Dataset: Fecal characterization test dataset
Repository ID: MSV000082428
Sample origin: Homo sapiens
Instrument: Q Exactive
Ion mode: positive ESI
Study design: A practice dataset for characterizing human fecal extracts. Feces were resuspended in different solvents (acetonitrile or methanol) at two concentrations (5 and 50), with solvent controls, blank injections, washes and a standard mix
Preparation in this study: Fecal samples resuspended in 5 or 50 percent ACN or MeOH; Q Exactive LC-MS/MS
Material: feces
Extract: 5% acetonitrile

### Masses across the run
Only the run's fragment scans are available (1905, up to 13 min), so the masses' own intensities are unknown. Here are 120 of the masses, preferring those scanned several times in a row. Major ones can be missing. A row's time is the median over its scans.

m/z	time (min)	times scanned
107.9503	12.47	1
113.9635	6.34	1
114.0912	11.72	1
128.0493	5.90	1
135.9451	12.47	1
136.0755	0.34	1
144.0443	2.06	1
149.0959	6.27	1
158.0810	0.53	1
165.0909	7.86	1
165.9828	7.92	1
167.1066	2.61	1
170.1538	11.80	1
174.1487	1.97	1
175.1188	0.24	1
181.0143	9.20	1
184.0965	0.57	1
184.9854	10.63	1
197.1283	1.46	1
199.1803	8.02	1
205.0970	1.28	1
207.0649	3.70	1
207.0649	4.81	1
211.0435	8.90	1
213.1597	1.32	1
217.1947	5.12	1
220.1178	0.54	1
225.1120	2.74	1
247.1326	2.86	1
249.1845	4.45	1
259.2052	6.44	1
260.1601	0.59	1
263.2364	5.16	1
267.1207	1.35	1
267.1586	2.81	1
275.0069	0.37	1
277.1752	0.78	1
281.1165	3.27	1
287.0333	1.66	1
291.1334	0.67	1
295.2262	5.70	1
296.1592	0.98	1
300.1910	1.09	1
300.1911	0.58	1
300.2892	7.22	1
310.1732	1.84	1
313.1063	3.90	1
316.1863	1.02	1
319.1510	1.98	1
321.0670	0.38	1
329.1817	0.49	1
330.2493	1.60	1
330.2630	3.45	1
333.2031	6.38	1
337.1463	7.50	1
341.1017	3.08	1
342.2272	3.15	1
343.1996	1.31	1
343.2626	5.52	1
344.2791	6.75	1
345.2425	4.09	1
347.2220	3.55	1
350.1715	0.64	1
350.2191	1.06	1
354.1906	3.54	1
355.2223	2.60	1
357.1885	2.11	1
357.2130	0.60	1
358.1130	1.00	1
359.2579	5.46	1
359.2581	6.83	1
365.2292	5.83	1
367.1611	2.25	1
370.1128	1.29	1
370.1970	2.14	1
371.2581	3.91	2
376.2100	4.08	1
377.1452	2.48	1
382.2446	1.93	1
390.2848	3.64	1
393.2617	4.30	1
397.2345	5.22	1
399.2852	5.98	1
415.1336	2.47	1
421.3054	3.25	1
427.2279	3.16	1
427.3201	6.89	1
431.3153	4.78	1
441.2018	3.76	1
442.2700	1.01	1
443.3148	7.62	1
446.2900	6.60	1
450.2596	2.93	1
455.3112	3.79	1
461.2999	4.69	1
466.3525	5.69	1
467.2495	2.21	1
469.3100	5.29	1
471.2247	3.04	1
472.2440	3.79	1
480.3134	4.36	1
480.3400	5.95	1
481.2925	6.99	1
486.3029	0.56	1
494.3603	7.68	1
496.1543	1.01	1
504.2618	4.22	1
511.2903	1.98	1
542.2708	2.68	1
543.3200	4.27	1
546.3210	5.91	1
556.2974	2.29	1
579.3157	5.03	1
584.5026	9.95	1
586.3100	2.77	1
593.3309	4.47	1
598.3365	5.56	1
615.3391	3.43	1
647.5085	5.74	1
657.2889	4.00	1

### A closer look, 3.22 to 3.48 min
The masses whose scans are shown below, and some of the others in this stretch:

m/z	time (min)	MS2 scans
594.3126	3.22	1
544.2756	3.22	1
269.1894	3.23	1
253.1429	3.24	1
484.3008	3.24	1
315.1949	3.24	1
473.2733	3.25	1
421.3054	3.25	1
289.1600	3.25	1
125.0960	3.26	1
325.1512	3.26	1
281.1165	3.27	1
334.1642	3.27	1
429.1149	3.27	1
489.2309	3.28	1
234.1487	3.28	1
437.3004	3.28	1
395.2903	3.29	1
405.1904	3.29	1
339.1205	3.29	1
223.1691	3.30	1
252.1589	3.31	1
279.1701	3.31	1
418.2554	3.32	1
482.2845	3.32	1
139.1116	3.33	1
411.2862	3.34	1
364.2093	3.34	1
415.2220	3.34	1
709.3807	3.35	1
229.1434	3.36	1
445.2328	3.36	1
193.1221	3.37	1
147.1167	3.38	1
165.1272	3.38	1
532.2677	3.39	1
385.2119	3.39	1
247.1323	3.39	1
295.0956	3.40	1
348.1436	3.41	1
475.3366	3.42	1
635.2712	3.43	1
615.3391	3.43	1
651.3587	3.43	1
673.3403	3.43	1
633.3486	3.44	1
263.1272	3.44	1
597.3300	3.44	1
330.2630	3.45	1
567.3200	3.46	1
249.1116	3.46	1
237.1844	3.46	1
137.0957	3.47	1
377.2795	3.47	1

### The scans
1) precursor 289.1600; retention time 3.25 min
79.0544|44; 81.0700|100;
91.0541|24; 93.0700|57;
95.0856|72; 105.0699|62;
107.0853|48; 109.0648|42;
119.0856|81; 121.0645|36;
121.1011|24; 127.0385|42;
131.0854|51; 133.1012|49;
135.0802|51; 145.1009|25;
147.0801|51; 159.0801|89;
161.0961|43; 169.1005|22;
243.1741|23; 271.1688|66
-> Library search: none. Formula: undetermined. By mass alone: 145.1009 C11H13+, 135.0802 C9H11O+, 131.0854 C10H11+, 121.1011 C9H13+, 121.0645 C8H9O+, 119.0856 C9H11+, 109.0648 C7H9O+, 107.0853 C8H11+, 105.0699 C8H9+, 95.0856 C7H11+, 93.0700 C7H9+, 91.0541 C7H7+, 81.0700 C6H9+, 79.0544 C6H7+. Commonly read as 91.0541 (benzyl or tropylium), though other structures fit.

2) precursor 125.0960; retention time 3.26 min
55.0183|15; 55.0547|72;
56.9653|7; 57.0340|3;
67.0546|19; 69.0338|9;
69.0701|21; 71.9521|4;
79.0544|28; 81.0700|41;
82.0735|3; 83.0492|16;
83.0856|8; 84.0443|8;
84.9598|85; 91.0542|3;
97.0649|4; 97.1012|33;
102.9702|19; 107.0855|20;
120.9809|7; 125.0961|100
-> Likely formula C8H12O ([M+H]+, ion C8H13O+).
Peaks:
  m/z 125.0961 C8H13O+ (precursor)
  m/z 107.0855 C8H11+
  m/z 97.1012 C7H13+
  m/z 97.0649 C6H9O+
  m/z 83.0856 C6H11+
  m/z 83.0492 C5H7O+
  m/z 81.0700 C6H9+
  m/z 79.0544 C6H7+
  m/z 69.0701 C5H9+
  m/z 69.0338 C4H5O+
  m/z 67.0546 C5H7+
  m/z 55.0547 C4H7+
  m/z 55.0183 C3H3O+

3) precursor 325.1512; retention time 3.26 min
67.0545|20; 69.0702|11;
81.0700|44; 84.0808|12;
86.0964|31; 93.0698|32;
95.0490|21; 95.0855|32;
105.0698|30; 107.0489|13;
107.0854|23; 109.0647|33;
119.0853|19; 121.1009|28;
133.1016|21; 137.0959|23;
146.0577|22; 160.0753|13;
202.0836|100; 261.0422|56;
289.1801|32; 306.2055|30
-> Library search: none. Formula: undetermined. By mass alone: 160.0753 C10H10NO+, 137.0959 C9H13O+, 133.1016 C10H13+, 121.1009 C9H13+, 119.0853 C9H11+, 109.0647 C7H9O+, 107.0854 C8H11+, 107.0489 C7H7O+, 105.0698 C8H9+, 95.0855 C7H11+, 95.0490 C6H7O+, 93.0698 C7H9+, 86.0964 C5H12N+, 84.0808 C5H10N+, 81.0700 C6H9+, 69.0702 C5H9+, 67.0545 C5H7+. Commonly read as 86.0964 (leucine or isoleucine immonium), though other structures fit.

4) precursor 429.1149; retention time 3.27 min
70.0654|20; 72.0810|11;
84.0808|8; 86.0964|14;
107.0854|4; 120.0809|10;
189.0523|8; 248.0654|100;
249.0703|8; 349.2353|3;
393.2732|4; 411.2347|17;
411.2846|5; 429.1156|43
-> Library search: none. Formula: undetermined. By mass alone: 120.0809 C8H10N+, 86.0964 C5H12N+, 84.0808 C5H10N+, 72.0810 C4H10N+, 70.0654 C4H8N+. Commonly read as 70.0654 (proline immonium), though other structures fit.

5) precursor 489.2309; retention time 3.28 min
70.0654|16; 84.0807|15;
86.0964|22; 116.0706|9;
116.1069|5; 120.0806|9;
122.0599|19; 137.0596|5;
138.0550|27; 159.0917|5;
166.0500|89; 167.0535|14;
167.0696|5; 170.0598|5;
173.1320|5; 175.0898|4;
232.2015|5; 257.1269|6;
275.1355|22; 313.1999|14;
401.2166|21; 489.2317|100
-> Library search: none. Formula: undetermined. Losses from the precursor: C6H8O6 to 313.1999. By mass alone: 173.1320 C13H17+, 159.0917 C10H11N2+, 138.0550 C7H8NO2+, 122.0599 C7H8NO+, 120.0806 C8H10N+, 116.1069 C6H14NO+, 116.0706 C5H10NO2+, 86.0964 C5H12N+, 84.0807 C5H10N+, 70.0654 C4H8N+. Commonly read as 86.0964 (leucine or isoleucine immonium), 84.0807 (lysine or pipecolate immonium), 70.0654 (proline immonium), though other structures fit.

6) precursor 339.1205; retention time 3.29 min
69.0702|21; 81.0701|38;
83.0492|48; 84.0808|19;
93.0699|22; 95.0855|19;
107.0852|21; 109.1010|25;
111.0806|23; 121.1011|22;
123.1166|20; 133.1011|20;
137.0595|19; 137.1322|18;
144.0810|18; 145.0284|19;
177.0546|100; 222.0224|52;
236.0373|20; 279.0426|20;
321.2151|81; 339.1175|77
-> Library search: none. Formula: undetermined. By mass alone: 144.0810 C10H10N+, 137.1322 C10H17+, 133.1011 C10H13+, 123.1166 C9H15+, 121.1011 C9H13+, 111.0806 C7H11O+, 109.1010 C8H13+, 107.0852 C8H11+, 95.0855 C7H11+, 93.0699 C7H9+, 84.0808 C5H10N+, 83.0492 C5H7O+, 81.0701 C6H9+, 69.0702 C5H9+. Commonly read as 84.0808 (lysine or pipecolate immonium), though other structures fit.

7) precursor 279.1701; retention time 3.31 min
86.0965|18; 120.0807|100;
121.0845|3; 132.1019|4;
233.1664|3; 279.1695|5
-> [M+H]+ of C15H22N2O3; a weak lead is H-Phe-Leu-OH, CC(C)CC(NC(=O)C(N)Cc1ccccc1)C(=O)O or something close to it. Likely class: Carboxylic acids and derivatives.
Peaks:
  m/z 279.1695 C15H23N2O3+ (precursor)
  m/z 120.0807 C8H10N+
  m/z 86.0965 C5H12N+

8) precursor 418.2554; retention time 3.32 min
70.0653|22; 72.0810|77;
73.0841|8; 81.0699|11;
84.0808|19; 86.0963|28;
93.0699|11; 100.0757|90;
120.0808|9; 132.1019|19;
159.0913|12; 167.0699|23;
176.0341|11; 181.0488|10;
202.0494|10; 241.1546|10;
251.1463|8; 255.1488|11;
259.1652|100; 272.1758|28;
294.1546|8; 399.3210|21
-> Tentative composition C22H37NNaO5+. Another ion of the same compound would help confirm this.
Peaks:
  m/z 181.0488 C9H9O4+
  m/z 176.0341 C9H6NO3+
  m/z 167.0699 C9H11O3+
  m/z 132.1019 C6H14NO2+
  m/z 120.0808 C8H10N+
  m/z 100.0757 C5H10NO+
  m/z 93.0699 C7H9+
  m/z 86.0963 C5H12N+
  m/z 84.0808 C5H10N+
  m/z 81.0699 C6H9+
  m/z 72.0810 C4H10N+
  m/z 70.0653 C4H8N+

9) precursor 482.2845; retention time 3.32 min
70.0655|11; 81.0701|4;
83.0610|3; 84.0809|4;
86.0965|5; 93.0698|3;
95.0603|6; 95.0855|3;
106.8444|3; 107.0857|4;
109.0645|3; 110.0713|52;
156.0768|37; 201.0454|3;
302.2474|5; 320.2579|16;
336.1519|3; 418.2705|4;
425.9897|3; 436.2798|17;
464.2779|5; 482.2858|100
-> Likely formula C24H39N3O7 ([M+H]+, ion C24H40N3O7+). Likely class: Carboxylic acids and derivatives.
Peaks:
  m/z 482.2858 C24H40N3O7+ (precursor)
  m/z 436.2798 C23H38N3O5+
  m/z 418.2705 C23H36N3O4+
  m/z 320.2579 C20H34NO2+
  m/z 302.2474 C20H32NO+
  m/z 156.0768 C6H10N3O2+
  m/z 110.0713 C5H8N3+
  m/z 109.0645 C7H9O+
  m/z 107.0857 C8H11+
  m/z 95.0855 C7H11+
  m/z 95.0603 C5H7N2+
  m/z 93.0698 C7H9+
  m/z 86.0965 C5H12N+
  m/z 84.0809 C5H10N+
  m/z 83.0610 C4H7N2+
  m/z 81.0701 C6H9+
  m/z 70.0655 C4H8N+

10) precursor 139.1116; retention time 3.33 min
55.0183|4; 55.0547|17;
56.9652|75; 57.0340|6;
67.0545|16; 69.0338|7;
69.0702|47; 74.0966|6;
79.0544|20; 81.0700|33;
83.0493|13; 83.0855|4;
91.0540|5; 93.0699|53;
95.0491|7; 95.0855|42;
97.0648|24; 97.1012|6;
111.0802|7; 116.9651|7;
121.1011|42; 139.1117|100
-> Ion formula C9H15O+; adduct and structure open.
Ranked candidates:
  Trans,cis-2,6-Nonadienal, CCC=CCCC=CC=O as [M+H]+: 0.10
  4-Hydroxynonenal, CCCCCC(O)C=CC=O as [M+H-H2O]+: 0.05
  2-prop-2-enylcyclohexan-1-one, C=CCC1CCCCC1=O as [M+H]+: 0.03
  something else: 0.82
Peaks:
  m/z 139.1117 C9H15O+ (precursor)
  m/z 121.1011 C9H13+
  m/z 111.0802 C7H11O+
  m/z 97.1012 C7H13+
  m/z 97.0648 C6H9O+
  m/z 95.0855 C7H11+
  m/z 95.0491 C6H7O+
  m/z 93.0699 C7H9+
  m/z 91.0540 C7H7+
  m/z 83.0855 C6H11+
  m/z 83.0493 C5H7O+
  m/z 81.0700 C6H9+
  m/z 79.0544 C6H7+
  m/z 69.0702 C5H9+
  m/z 69.0338 C4H5O+
  m/z 67.0545 C5H7+
  m/z 57.0340 C3H5O+
  m/z 55.0547 C4H7+
  m/z 55.0183 C3H3O+

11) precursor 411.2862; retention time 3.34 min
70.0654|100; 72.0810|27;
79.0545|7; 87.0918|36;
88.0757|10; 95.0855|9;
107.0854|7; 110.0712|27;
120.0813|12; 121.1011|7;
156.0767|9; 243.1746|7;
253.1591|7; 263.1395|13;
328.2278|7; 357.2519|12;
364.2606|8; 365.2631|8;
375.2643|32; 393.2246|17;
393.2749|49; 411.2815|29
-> Likely formula C22H38N2O5 ([M+H]+, ion C22H39N2O5+).
Peaks:
  m/z 411.2815 C22H39N2O5+ (precursor)
  m/z 393.2749 C22H37N2O4+
  m/z 375.2643 C22H35N2O3+
  m/z 328.2278 C21H30NO2+
  m/z 121.1011 C9H13+
  m/z 120.0813 C8H10N+
  m/z 107.0854 C8H11+
  m/z 95.0855 C7H11+
  m/z 88.0757 C4H10NO+
  m/z 87.0918 C4H11N2+
  m/z 79.0545 C6H7+
  m/z 72.0810 C4H10N+
  m/z 70.0654 C4H8N+

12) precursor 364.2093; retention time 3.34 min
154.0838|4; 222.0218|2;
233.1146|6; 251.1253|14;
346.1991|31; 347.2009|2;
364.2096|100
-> Likely formula C18H31NO5 ([M+Na]+, ion C18H31NNaO5+).
Peaks:
  m/z 364.2096 C18H31NNaO5+ (precursor)
  m/z 346.1991 C18H29NNaO4+
  m/z 251.1253 C12H20NaO4+
  m/z 233.1146 C12H18NaO3+
  m/z 154.0838 C6H13NNaO2+

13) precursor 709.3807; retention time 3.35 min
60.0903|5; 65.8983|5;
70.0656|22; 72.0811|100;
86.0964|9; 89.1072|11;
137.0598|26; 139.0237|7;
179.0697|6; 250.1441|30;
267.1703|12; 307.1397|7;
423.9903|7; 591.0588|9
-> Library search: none. Formula: undetermined. By mass alone: 137.0598 C8H9O2+, 89.1072 C4H13N2+, 86.0964 C5H12N+, 72.0811 C4H10N+, 70.0656 C4H8N+. Commonly read as 70.0656 (proline immonium), though other structures fit.

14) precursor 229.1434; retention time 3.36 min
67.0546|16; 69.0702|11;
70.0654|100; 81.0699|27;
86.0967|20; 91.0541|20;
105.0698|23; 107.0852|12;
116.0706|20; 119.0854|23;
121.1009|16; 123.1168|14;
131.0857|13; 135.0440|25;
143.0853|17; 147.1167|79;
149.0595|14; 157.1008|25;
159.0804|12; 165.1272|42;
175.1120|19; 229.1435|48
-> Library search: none. Formula: undetermined. Losses from the precursor: 3 H2O to 175.1120, CH2O2 + H2O to 165.1272. By mass alone: 165.1272 C11H17O+, 123.1168 C9H15+, 121.1009 C9H13+, 107.0852 C8H11+, 86.0967 C5H12N+, 81.0699 C6H9+, 70.0654 C4H8N+, 69.0702 C5H9+, 67.0546 C5H7+. Commonly read as 86.0967 (leucine or isoleucine immonium), 70.0654 (proline immonium), though other structures fit.

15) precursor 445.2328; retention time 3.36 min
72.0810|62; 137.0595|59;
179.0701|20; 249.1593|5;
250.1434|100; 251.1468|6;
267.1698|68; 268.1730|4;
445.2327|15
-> [M+H]+ of C24H32N2O6; best candidate, uncertain: JBIR-94, COc1cc(CCC(=O)NCCCCNC(=O)CCc2ccc(O)c(OC)c2)ccc1O. Likely class: Phenols.
Ranked candidates for C24H32N2O6 [M+H]+:
  JBIR-94, COc1cc(CCC(=O)NCCCCNC(=O)CCc2ccc(O)c(OC)c2)ccc1O: 0.70
  something else: 0.30
Peaks:
  m/z 445.2327 C24H33N2O6+ (precursor)
  m/z 267.1698 C14H23N2O3+
  m/z 250.1434 C14H20NO3+
  m/z 249.1593 C14H21N2O2+
  m/z 179.0701 C10H11O3+
  m/z 137.0595 C8H9O2+
  m/z 72.0810 C4H10N+

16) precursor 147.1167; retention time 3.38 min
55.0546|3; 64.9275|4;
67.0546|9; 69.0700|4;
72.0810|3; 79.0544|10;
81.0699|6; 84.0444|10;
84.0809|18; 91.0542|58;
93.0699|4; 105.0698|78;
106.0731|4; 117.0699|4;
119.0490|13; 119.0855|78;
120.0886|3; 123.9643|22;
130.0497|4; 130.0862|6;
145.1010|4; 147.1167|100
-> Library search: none. Formula: undetermined. Losses from the precursor: C2H4 to 119.0855, C3H6 to 105.0698, C4H8 to 91.0542, C5H8 to 79.0544. By mass alone: 145.1010 C11H13+, 119.0855 C9H11+, 105.0698 C8H9+, 93.0699 C7H9+, 91.0542 C7H7+, 81.0699 C6H9+, 79.0544 C6H7+, 69.0700 C5H9+, 67.0546 C5H7+. Commonly read as 91.0542 (benzyl or tropylium), though other structures fit.

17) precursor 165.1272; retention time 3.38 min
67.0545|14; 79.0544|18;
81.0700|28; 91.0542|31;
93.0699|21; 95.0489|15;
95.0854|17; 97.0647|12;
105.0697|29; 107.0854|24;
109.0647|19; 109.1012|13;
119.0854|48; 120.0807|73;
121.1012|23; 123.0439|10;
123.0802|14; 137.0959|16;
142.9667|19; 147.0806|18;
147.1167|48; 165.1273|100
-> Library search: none. Formula: undetermined. Losses from the precursor: H2O to 147.1167, C2H4 to 137.0959, C2H6O to 119.0854, C4H8 to 109.0647. By mass alone: 147.1167 C11H15+, 137.0959 C9H13O+, 123.0802 C8H11O+, 121.1012 C9H13+, 120.0807 C8H10N+, 119.0854 C9H11+, 109.1012 C8H13+, 109.0647 C7H9O+, 107.0854 C8H11+, 105.0697 C8H9+, 97.0647 C6H9O+, 95.0854 C7H11+, 95.0489 C6H7O+, 93.0699 C7H9+, 91.0542 C7H7+, 81.0700 C6H9+, 79.0544 C6H7+, 67.0545 C5H7+. Commonly read as 120.0807 (phenylalanine immonium), 91.0542 (benzyl or tropylium), though other structures fit.

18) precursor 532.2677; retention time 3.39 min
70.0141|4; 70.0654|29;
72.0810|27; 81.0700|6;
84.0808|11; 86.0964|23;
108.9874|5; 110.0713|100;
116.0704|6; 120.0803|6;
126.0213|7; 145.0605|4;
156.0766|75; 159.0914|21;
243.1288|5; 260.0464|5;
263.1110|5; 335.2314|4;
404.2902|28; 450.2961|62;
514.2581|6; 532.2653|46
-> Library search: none. Tentative formulas, best first: C24H42N3O8S+ 0.73. Top candidate: [M+H]+ of C24H41N3O8S. Assuming C24H42N3O8S+: peaks explained: 514.2581 C24H40N3O7S+, 450.2961 C24H40N3O5+, 404.2902 C23H38N3O3+, 159.0914 C10H11N2+, 156.0766 C6H10N3O2+, 145.0605 C5H9N2O3+, 126.0213 C2H8NO3S+, 120.0803 C8H10N+, 116.0704 C5H10NO2+, 110.0713 C5H8N3+, 86.0964 C5H12N+, 84.0808 C5H10N+, 81.0700 C6H9+, 72.0810 C4H10N+, 70.0654 C4H8N+.

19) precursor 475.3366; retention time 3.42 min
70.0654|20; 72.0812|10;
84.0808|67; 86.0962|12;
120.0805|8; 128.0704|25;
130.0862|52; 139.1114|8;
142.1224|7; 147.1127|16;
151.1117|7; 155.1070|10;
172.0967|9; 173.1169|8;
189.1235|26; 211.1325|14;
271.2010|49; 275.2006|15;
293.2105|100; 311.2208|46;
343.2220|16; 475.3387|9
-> Tentative composition C24H47N2O7+.
Peaks:
  m/z 475.3387 C24H47N2O7+ (precursor)
  m/z 343.2220 C17H31N2O5+
  m/z 311.2208 C18H31O4+
  m/z 271.2010 C14H27N2O3+
  m/z 211.1325 C12H19O3+
  m/z 189.1235 C8H17N2O3+
  m/z 173.1169 C9H17O3+
  m/z 172.0967 C8H14NO3+
  m/z 155.1070 C9H15O2+
  m/z 151.1117 C10H15O+
  m/z 147.1127 C6H15N2O2+
  m/z 142.1224 C8H16NO+
  m/z 139.1114 C9H15O+
  m/z 130.0862 C6H12NO2+
  m/z 128.0704 C6H10NO2+
  m/z 120.0805 C8H10N+
  m/z 86.0962 C5H12N+
  m/z 84.0808 C5H10N+
  m/z 72.0812 C4H10N+
  m/z 70.0654 C4H8N+

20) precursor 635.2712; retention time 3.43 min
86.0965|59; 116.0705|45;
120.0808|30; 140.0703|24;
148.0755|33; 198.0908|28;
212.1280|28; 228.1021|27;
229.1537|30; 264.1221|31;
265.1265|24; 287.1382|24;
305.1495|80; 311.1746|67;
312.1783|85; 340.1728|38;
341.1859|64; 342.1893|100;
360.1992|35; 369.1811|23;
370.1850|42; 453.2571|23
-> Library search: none. Formula: undetermined. By mass alone: 140.0703 C7H10NO2+, 120.0808 C8H10N+, 116.0705 C5H10NO2+, 86.0965 C5H12N+. Commonly read as 120.0808 (phenylalanine immonium), 86.0965 (leucine or isoleucine immonium), though other structures fit.

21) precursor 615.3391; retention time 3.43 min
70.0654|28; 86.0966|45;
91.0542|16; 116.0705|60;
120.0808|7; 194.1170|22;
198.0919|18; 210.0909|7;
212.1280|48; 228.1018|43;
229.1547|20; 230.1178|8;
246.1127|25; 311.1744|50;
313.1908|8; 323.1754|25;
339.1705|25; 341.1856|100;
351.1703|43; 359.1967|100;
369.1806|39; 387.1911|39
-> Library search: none. Formula: undetermined. By mass alone: 120.0808 C8H10N+, 116.0705 C5H10NO2+, 91.0542 C7H7+, 86.0966 C5H12N+, 70.0654 C4H8N+. Commonly read as 91.0542 (benzyl or tropylium), 86.0966 (leucine or isoleucine immonium), 70.0654 (proline immonium), though other structures fit.

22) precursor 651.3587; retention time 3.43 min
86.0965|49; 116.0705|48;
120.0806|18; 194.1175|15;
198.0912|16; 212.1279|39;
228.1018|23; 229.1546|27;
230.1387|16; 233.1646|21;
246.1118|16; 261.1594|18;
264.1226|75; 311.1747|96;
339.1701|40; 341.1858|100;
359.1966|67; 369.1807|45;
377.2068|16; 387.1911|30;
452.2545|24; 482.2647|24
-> Tentative composition C32H51N4O10+.
Peaks:
  m/z 482.2647 C29H38O6+•
  m/z 452.2545 C28H36O5+•
  m/z 387.1911 C21H27N2O5+
  m/z 377.2068 C20H29N2O5+
  m/z 369.1807 C21H25N2O4+
  m/z 359.1966 C20H27N2O4+
  m/z 341.1858 C20H25N2O3+
  m/z 339.1701 C20H23N2O3+
  m/z 311.1747 C19H23N2O2+
  m/z 264.1226 C14H18NO4+
  m/z 261.1594 C15H21N2O2+
  m/z 246.1118 C14H16NO3+
  m/z 233.1646 C14H21N2O+
  m/z 230.1387 C11H20NO4+
  m/z 229.1546 C11H21N2O3+
  m/z 228.1018 C14H14NO2+
  m/z 212.1279 C11H18NO3+
  m/z 198.0912 C13H12NO+
  m/z 194.1175 C11H16NO2+
  m/z 120.0806 C8H10N+
  m/z 116.0705 C5H10NO2+
  m/z 86.0965 C5H12N+

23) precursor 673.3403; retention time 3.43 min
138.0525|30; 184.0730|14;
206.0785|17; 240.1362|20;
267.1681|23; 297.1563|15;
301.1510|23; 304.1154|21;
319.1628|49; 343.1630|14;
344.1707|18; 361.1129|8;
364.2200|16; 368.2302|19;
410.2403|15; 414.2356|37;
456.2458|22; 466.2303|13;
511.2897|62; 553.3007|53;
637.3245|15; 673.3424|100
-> Likely formula C32H50N4O10 ([M+Na]+, ion C32H50N4NaO10+). Likely class: Carboxylic acids and derivatives.
Ranked candidates for C32H50N4O10 [M+Na]+:
  CC(C)CC(NC(=O)C(Cc1ccccc1)NCC(=O)C(O)C(O)C(O)CO)C(=O)NC(CC(C)C)C(=O)N1CCCC1C(=O)O (in silico): 0.06
  CCC(C)C(NC(=O)C(Cc1ccccc1)NCC(=O)C(O)C(O)C(O)CO)C(=O)NC(CC(C)C)C(=O)N1CCCC1C(=O)O (in silico): 0.03
  CCC(C)C(NC(=O)C(CC(C)C)NC(=O)C(Cc1ccccc1)NCC(=O)C(O)C(O)C(O)CO)C(=O)N1CCCC1C(=O)O (in silico): 0.03
  something else: 0.88
Peaks:
  m/z 673.3424 C32H50N4NaO10+ (precursor)
  m/z 466.2303 C24H33N3NaO5+
  m/z 456.2458 C23H35N3NaO5+
  m/z 414.2356 C21H33N3NaO4+
  m/z 410.2403 C22H33N3NaO3+
  m/z 368.2302 C20H31N3NaO2+
  m/z 364.2200 C17H31N3NaO4+
  m/z 344.1707 C16H26NO7+
  m/z 343.1630 C17H24N2NaO4+
  m/z 319.1628 C15H24N2NaO4+
  m/z 304.1154 C14H19NNaO5+
  m/z 301.1510 C12H21N4O5+
  m/z 267.1681 C12H24N2NaO3+
  m/z 240.1362 C14H19NNaO+
  m/z 206.0785 C9H13NNaO3+
  m/z 138.0525 C5H9NNaO2+

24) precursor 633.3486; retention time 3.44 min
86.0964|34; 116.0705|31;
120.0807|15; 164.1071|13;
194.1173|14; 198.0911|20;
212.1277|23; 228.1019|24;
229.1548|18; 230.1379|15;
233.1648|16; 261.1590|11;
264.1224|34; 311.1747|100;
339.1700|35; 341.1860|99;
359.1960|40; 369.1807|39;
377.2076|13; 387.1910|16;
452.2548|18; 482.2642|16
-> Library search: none. Tentative formulas, best first: C32H49N4O9+ 0.14. By mass alone: 164.1071 C10H14NO+, 120.0807 C8H10N+, 116.0705 C5H10NO2+, 86.0964 C5H12N+. Commonly read as 120.0807 (phenylalanine immonium), 86.0964 (leucine or isoleucine immonium), though other structures fit.

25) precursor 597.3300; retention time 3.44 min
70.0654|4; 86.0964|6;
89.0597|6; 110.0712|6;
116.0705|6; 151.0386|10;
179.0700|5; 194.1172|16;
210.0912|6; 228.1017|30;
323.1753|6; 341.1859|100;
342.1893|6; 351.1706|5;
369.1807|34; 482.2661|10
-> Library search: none. Formula: undetermined. By mass alone: 116.0705 C5H10NO2+, 110.0712 C5H8N3+, 89.0597 C4H9O2+, 86.0964 C5H12N+.

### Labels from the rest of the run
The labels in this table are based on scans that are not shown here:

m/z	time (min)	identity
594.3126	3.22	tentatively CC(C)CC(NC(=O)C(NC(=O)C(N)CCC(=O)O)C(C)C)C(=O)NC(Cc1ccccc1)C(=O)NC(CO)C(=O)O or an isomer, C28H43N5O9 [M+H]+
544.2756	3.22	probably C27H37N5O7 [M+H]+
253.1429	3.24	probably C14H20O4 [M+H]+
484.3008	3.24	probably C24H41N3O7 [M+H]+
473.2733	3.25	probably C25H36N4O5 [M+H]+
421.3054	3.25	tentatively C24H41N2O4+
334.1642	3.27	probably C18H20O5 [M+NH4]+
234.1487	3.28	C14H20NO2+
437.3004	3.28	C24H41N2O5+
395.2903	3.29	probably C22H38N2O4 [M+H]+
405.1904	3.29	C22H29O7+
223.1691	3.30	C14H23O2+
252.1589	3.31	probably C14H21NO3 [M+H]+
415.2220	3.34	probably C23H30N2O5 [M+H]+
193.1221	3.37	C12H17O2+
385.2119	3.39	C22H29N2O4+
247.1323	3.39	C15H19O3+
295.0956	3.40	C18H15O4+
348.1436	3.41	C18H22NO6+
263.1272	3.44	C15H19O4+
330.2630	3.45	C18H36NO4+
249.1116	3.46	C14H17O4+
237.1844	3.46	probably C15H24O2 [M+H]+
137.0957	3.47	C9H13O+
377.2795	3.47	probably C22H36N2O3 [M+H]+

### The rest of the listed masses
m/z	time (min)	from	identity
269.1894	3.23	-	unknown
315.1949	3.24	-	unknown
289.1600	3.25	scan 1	unknown
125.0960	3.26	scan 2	probably C8H12O [M+H]+
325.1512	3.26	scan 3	unknown
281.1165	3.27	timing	probably [M+H-2H2O]+ of the molecule that gives 334.1642 (C18H20O5)
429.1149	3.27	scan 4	unknown
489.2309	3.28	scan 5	unknown
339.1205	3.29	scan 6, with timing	probably [M+Na]+ of the molecule that gives 334.1642 (C18H20O5)
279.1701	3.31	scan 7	tentatively H-Phe-Leu-OH or an isomer, C15H22N2O3 [M+H]+
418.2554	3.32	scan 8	tentatively C22H37NNaO5+
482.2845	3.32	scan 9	probably C24H39N3O7 [M+H]+
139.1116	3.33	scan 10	C9H15O+
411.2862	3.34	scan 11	probably C22H38N2O5 [M+H]+
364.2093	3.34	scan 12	probably C18H31NO5 [M+Na]+
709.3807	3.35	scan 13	unknown
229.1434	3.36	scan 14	unknown
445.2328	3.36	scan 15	tentatively JBIR-94, C24H32N2O6 [M+H]+
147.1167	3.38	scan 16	unknown
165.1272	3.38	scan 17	unknown
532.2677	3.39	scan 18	unknown
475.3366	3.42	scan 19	tentatively C24H47N2O7+
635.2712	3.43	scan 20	unknown
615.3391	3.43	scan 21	unknown
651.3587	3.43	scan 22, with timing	probably [M+H]+ of the molecule that gives 673.3403 (C32H50N4O10)
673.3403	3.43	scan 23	probably C32H50N4O10 [M+Na]+
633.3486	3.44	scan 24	unknown
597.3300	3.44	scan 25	unknown
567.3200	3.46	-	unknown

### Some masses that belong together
- At 3.27 min, 3 masses probably come from one molecule, C18H20O5: 334.1642 [M+NH4]+, 339.1205 [M+Na]+ and 281.1165 [M+H-2H2O]+.
- At 3.43 min, 2 masses probably come from one molecule, C32H50N4O10: 673.3403 [M+Na]+ and 651.3587 [M+H]+.